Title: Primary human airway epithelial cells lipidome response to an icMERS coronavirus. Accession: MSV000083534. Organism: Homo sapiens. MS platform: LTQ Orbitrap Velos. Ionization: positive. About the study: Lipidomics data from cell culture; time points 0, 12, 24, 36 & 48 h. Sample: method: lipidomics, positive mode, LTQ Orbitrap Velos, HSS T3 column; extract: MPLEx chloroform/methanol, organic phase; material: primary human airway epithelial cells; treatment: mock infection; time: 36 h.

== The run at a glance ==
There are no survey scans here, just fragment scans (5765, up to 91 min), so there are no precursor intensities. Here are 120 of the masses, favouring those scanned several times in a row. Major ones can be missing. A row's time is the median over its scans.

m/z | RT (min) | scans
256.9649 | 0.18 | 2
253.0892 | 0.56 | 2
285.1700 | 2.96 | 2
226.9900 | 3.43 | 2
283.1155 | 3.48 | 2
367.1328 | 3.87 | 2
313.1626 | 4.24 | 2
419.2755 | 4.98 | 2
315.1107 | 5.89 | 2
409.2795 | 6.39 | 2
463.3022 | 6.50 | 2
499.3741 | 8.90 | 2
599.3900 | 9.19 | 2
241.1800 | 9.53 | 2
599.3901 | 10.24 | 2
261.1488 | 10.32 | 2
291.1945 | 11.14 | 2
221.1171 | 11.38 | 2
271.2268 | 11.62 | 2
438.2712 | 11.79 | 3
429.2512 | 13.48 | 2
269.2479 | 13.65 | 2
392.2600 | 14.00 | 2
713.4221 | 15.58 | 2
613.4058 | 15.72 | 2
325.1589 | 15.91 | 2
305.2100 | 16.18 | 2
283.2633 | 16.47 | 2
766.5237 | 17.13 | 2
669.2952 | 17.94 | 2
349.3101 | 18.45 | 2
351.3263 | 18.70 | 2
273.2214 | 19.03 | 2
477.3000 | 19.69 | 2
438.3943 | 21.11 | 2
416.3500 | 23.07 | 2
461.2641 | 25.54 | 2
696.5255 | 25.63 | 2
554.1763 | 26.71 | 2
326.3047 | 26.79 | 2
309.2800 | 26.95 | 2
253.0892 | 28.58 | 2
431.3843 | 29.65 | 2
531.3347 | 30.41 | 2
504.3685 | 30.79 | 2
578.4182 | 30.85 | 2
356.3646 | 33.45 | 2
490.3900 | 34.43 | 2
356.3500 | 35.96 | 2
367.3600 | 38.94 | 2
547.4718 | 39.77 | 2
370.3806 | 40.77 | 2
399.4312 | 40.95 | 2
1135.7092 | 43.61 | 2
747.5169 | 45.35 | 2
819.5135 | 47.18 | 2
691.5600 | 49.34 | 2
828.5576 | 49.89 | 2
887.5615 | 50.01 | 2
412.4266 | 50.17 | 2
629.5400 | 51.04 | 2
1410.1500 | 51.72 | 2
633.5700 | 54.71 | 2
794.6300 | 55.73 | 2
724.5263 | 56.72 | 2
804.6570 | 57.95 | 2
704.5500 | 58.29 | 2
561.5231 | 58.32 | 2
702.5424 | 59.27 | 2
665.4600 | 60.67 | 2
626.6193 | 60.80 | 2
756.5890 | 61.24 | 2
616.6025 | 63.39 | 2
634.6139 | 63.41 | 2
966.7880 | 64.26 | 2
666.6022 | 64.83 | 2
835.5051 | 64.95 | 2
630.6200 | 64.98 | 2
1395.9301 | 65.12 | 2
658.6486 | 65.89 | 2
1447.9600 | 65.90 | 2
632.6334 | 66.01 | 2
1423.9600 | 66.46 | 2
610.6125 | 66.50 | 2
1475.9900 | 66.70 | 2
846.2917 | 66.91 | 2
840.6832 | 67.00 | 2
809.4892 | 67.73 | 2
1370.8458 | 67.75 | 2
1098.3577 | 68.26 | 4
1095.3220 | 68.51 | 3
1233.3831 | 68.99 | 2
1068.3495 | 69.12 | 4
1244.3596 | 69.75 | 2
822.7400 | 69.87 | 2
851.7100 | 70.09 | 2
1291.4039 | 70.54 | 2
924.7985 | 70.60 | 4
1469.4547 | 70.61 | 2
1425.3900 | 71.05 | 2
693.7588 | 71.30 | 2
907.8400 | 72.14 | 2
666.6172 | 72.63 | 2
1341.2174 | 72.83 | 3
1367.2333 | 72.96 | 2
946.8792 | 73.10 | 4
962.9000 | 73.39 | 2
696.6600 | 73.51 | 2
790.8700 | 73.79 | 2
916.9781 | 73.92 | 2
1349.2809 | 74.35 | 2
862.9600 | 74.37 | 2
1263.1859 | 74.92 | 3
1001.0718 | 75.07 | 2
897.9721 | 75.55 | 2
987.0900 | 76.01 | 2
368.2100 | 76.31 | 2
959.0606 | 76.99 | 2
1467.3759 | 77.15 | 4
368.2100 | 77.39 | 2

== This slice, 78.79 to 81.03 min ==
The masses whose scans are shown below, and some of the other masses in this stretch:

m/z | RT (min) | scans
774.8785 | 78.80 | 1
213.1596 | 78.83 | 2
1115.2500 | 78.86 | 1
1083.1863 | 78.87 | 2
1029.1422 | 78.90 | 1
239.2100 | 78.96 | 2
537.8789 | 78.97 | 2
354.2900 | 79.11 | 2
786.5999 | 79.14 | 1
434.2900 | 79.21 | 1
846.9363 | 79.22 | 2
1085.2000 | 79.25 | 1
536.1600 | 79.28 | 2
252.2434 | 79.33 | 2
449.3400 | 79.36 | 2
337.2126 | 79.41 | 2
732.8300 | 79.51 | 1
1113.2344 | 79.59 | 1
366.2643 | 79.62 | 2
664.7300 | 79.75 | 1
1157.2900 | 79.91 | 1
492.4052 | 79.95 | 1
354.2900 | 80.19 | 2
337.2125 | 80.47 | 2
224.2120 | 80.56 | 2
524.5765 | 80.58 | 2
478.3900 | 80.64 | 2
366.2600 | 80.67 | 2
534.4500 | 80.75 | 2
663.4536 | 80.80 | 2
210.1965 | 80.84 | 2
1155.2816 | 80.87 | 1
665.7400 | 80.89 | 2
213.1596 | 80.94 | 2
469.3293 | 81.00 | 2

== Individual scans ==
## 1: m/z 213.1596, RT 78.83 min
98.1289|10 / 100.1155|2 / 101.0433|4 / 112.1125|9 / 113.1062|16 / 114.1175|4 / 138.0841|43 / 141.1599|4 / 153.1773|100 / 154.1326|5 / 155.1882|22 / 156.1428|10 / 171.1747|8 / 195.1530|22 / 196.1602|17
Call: Tentative composition C11H21N2O2+. Much of the strong signal is not assigned to this ion.

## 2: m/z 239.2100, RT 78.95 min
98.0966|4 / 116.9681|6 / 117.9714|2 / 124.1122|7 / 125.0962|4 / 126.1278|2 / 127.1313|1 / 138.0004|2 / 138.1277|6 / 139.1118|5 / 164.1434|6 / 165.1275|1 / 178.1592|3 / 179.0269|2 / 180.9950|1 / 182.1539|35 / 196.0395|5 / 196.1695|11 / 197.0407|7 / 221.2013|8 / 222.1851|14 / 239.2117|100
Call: C14H27N2O+; most likely C14H26N2O as [M+H]+. No structure assigned.
Peak formulas, by exact mass:
239.2117 C14H27N2O+ (precursor)
222.1851 C14H24NO+
221.2013 C14H25N2+
196.1695 C12H22NO+
182.1539 C11H20NO+
178.1592 C12H20N+
164.1434 C11H18N+
139.1118 C9H15O+
138.1277 C9H16N+
126.1278 C8H16N+
125.0962 C8H13O+
124.1122 C8H14N+
98.0966 C6H12N+

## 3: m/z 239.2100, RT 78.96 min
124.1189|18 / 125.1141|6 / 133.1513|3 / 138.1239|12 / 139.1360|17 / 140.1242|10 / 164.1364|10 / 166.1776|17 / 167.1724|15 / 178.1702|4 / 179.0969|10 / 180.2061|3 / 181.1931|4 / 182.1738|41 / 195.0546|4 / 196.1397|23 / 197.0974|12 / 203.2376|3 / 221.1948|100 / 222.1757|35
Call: The ion is C14H27N2O+. This scan alone may not settle the call. Much of the strong signal is not assigned to this ion.

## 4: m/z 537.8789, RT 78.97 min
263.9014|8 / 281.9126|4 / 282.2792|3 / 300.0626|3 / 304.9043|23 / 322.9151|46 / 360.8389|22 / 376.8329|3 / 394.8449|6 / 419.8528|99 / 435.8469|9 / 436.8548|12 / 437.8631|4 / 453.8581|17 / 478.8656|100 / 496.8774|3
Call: Reads as inorganic or metal-containing ion.

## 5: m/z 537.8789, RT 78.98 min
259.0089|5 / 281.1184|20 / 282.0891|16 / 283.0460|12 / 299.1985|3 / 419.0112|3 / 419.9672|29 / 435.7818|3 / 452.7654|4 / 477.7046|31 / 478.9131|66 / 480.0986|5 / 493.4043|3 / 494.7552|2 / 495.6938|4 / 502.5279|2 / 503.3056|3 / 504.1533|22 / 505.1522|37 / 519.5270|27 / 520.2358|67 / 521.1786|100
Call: Reads as inorganic or metal-containing ion. This scan alone may not settle the call.

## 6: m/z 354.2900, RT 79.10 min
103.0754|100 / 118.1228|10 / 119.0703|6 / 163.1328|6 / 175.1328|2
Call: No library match. No formula scored well. Small ions: 119.0703 C5H11O3+, 118.1228 C6H16NO+.

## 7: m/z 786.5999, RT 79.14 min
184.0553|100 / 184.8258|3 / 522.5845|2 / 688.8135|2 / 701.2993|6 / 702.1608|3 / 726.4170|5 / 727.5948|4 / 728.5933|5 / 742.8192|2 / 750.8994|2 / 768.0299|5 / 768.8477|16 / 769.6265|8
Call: Tentative composition C44H85NO8P+. Much of the strong signal is not assigned to this ion.

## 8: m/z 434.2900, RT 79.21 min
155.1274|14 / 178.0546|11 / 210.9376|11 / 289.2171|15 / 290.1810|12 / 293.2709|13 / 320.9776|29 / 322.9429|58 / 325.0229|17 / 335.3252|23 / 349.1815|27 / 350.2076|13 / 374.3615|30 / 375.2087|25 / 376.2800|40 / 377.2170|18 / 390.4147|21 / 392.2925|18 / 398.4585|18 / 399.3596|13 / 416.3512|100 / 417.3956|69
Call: Tentative composition C25H40NO5+. This scan alone may not settle the call. Much of the strong signal is not assigned to this ion.

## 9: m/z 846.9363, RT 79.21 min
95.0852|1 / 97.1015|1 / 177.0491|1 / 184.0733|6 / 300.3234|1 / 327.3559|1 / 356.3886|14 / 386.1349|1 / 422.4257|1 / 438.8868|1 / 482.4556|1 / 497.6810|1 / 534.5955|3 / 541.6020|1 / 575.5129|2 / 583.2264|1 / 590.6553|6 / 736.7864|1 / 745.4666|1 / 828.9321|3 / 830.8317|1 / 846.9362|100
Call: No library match. No formula scored well. Small ions: 97.1015 C7H13+, 95.0852 C7H11+.

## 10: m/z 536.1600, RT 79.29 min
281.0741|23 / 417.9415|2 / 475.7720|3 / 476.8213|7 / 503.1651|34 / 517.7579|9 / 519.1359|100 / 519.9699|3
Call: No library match. Tentative formulas, best first: C21H30NO15+ 0.35; C31H26N3O4S+ 0.09. Neutral losses: NH3 to 519.1359.

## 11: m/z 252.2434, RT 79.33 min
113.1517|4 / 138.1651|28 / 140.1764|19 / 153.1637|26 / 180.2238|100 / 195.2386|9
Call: The ion is C15H30N3+. This scan alone may not settle the call. Much of the strong signal is not assigned to this ion.

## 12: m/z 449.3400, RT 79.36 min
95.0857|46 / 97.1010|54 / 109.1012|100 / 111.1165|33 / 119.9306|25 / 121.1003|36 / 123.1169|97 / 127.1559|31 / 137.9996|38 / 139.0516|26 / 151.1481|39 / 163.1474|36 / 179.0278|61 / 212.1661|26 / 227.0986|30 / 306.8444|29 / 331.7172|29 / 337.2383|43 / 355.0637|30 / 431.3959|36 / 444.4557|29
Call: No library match. No formula scored well. Small ions: 151.1481 C11H19+, 123.1169 C9H15+, 111.1165 C8H15+, 109.1012 C8H13+, 97.1010 C7H13+, 95.0857 C7H11+.

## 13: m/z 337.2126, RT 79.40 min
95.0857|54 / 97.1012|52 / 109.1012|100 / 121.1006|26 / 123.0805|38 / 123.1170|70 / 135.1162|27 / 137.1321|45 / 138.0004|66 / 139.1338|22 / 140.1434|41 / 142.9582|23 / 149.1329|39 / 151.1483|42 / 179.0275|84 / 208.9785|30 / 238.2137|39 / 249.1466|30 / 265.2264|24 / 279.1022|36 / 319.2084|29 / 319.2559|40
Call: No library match. No formula scored well. Small ions: 151.1483 C11H19+, 149.1329 C11H17+, 140.1434 C9H18N+, 137.1321 C10H17+, 123.1170 C9H15+, 121.1006 C9H13+, 109.1012 C8H13+, 97.1012 C7H13+, 95.0857 C7H11+.

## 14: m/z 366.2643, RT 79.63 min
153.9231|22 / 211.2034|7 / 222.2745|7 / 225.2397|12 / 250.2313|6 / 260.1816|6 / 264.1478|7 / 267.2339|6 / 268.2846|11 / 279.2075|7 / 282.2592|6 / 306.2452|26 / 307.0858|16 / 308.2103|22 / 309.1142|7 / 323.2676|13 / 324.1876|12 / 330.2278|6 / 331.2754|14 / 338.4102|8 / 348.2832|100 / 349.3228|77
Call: Tentative composition C21H36NO4+. Much of the strong signal is not assigned to this ion.

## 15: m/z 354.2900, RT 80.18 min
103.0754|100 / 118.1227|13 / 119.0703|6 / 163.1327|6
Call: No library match. No formula scored well. Small ions: 119.0703 C5H11O3+, 118.1227 C6H16NO+.

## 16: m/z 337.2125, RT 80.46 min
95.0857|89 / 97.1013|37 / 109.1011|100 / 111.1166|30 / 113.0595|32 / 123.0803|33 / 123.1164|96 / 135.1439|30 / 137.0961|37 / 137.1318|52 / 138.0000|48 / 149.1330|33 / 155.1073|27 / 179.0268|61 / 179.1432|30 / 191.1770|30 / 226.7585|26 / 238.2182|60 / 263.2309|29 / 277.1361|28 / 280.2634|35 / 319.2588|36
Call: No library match. Tentative formulas, best first: C18H29N2O4+ 0.12. Small ions: 155.1073 C9H15O2+, 149.1330 C11H17+, 123.1164 C9H15+, 111.1166 C8H15+, 109.1011 C8H13+, 97.1013 C7H13+, 95.0857 C7H11+.

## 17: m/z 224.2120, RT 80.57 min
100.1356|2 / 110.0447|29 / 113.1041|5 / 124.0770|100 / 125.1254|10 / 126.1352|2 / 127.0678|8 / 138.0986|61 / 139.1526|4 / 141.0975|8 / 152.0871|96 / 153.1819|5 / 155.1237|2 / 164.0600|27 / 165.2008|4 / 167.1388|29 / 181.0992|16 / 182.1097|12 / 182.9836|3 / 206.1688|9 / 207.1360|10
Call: The ion is C13H26N3+. This scan alone may not settle the call. Much of the strong signal is not assigned to this ion.

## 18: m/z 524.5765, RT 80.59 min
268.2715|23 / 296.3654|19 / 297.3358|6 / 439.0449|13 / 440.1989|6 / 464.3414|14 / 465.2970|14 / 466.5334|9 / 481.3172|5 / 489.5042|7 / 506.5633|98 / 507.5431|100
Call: Tentative composition C35H74NO+.

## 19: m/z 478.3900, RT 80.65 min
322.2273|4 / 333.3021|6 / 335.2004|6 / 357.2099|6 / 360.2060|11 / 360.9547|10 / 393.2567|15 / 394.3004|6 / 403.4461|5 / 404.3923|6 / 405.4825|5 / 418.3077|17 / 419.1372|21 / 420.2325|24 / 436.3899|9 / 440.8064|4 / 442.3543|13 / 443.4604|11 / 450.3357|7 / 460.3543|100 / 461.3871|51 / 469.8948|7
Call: Tentative composition C29H52NO4+.
Peak formulas, by exact mass:
461.3871 C29H51NO3+•
460.3543 C29H48O4+•
418.3077 C26H42O4+•

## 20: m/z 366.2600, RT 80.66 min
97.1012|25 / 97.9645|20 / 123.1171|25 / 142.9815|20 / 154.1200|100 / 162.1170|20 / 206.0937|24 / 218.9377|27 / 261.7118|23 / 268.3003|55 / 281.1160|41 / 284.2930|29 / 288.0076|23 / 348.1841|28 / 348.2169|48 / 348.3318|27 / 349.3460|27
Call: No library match. No formula scored well. Small ions: 123.1171 C9H15+, 97.1012 C7H13+.

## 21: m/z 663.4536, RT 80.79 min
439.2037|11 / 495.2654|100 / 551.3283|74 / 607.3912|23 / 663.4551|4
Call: [M+H]+ of C42H63O4P, probably Tris(2,4-di-tert-butylphenyl)phosphate, CC(C)(C)c1ccc(OP(=O)(Oc2ccc(C(C)(C)C)cc2C(C)(C)C)Oc2ccc(C(C)(C)C)cc2C(C)(C)C)c(C(C)(C)C)c1. Likely class: Organic phosphoric acids and derivatives.
Possible structures for C42H63O4P [M+H]+ (probability):
Tris(2,4-di-tert-butylphenyl)phosphate, CC(C)(C)c1ccc(OP(=O)(Oc2ccc(C(C)(C)C)cc2C(C)(C)C)Oc2ccc(C(C)(C)C)cc2C(C)(C)C)c(C(C)(C)C)c1, p=0.80
tris(3,5-ditert-butylphenyl) phosphate, CC(C)(C)c1cc(OP(=O)(Oc2cc(C(C)(C)C)cc(C(C)(C)C)c2)Oc2cc(C(C)(C)C)cc(C(C)(C)C)c2)cc(C(C)(C)C)c1, p=0.04
none of these, p=0.16
Peak formulas, by exact mass:
663.4551 C42H64O4P+ (precursor)
607.3912 C38H56O4P+
551.3283 C34H48O4P+
495.2654 C30H40O4P+
439.2037 C26H32O4P+

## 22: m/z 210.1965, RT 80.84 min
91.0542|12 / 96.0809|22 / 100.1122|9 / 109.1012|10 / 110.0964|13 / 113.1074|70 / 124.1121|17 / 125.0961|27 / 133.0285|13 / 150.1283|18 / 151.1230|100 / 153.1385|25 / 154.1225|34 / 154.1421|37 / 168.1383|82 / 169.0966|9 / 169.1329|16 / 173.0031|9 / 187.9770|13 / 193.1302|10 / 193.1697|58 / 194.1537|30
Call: C12H24N3+; most likely C12H23N3 as [M+H]+. No structure assigned. This scan alone may not settle the call.
Peak formulas, by exact mass:
193.1697 C12H21N2+
153.1385 C9H17N2+
151.1230 C9H15N2+
150.1283 C10H16N+
124.1121 C8H14N+
113.1074 C6H13N2+
110.0964 C7H12N+
109.1012 C8H13+
100.1122 C6H14N+
96.0809 C6H10N+
91.0542 C7H7+

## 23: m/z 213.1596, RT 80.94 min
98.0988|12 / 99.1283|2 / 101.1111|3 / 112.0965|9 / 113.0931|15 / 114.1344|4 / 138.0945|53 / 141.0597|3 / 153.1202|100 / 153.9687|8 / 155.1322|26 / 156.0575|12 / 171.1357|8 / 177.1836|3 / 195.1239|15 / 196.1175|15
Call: Tentative composition C11H21N2O2+. Much of the strong signal is not assigned to this ion.

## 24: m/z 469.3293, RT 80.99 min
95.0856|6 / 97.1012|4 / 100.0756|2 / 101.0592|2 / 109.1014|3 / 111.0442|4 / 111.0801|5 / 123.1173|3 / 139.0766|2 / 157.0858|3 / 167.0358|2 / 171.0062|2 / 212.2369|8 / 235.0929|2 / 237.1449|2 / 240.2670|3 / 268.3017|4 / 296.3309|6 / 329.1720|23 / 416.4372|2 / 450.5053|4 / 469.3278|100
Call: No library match. No formula scored well. Small ions: 139.0766 C8H11O2+, 123.1173 C9H15+, 109.1014 C8H13+, 97.1012 C7H13+, 95.0856 C7H11+.

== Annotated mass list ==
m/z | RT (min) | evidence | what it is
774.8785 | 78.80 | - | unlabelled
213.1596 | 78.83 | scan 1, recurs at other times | tentatively C11H21N2O2+ (the spectrum may be mixed) (perhaps background, or a peak's tail)
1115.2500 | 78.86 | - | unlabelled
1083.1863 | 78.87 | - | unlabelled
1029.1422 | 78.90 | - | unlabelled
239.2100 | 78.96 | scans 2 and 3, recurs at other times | probably C14H26N2O [M+H]+ (perhaps background, or a peak's tail)
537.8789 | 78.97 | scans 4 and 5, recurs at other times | probably an inorganic or metal-containing ion (perhaps background, or a peak's tail)
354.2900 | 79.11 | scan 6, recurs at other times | unlabelled (perhaps background, or a peak's tail)
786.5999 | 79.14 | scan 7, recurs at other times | tentatively C44H85NO8P+ (the spectrum may be mixed) (perhaps background, or a peak's tail)
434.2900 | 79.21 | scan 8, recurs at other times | tentatively C25H40NO5+ (the spectrum may be mixed) (perhaps background, or a peak's tail)
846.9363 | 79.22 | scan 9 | unlabelled
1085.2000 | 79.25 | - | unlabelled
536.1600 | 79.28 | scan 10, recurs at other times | unlabelled (perhaps background, or a peak's tail)
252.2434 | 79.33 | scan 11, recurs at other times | probably C15H30N3+ (the spectrum may be mixed) (perhaps background, or a peak's tail)
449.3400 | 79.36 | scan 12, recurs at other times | unlabelled (perhaps background, or a peak's tail)
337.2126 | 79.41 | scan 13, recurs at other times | unlabelled (perhaps background, or a peak's tail)
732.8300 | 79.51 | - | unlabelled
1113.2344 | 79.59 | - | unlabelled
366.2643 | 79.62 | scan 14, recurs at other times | tentatively C21H36NO4+ (the spectrum may be mixed) (perhaps background, or a peak's tail)
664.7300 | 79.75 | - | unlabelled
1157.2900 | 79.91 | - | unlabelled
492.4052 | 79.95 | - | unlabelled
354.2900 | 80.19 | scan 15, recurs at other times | unlabelled (perhaps background, or a peak's tail)
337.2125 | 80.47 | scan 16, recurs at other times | unlabelled (perhaps background, or a peak's tail)
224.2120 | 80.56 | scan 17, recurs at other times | probably C13H26N3+ (the spectrum may be mixed) (perhaps background, or a peak's tail)
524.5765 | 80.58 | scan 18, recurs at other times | tentatively C35H74NO+ (perhaps background, or a peak's tail)
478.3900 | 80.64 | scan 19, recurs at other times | tentatively C29H52NO4+ (perhaps background, or a peak's tail)
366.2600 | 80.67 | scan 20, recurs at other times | unlabelled (perhaps background, or a peak's tail)
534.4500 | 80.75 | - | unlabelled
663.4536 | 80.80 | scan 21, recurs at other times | likely Tris(2,4-di-tert-butylphenyl)phosphate, C42H63O4P [M+H]+, usually a lab contaminant (perhaps background, or a peak's tail)
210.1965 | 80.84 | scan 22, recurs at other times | probably C12H23N3 [M+H]+ (perhaps background, or a peak's tail)
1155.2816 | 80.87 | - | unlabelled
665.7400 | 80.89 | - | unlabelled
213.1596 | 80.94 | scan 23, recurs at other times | tentatively C11H21N2O2+ (the spectrum may be mixed) (perhaps background, or a peak's tail)
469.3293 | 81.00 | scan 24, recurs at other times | unlabelled (perhaps background, or a peak's tail)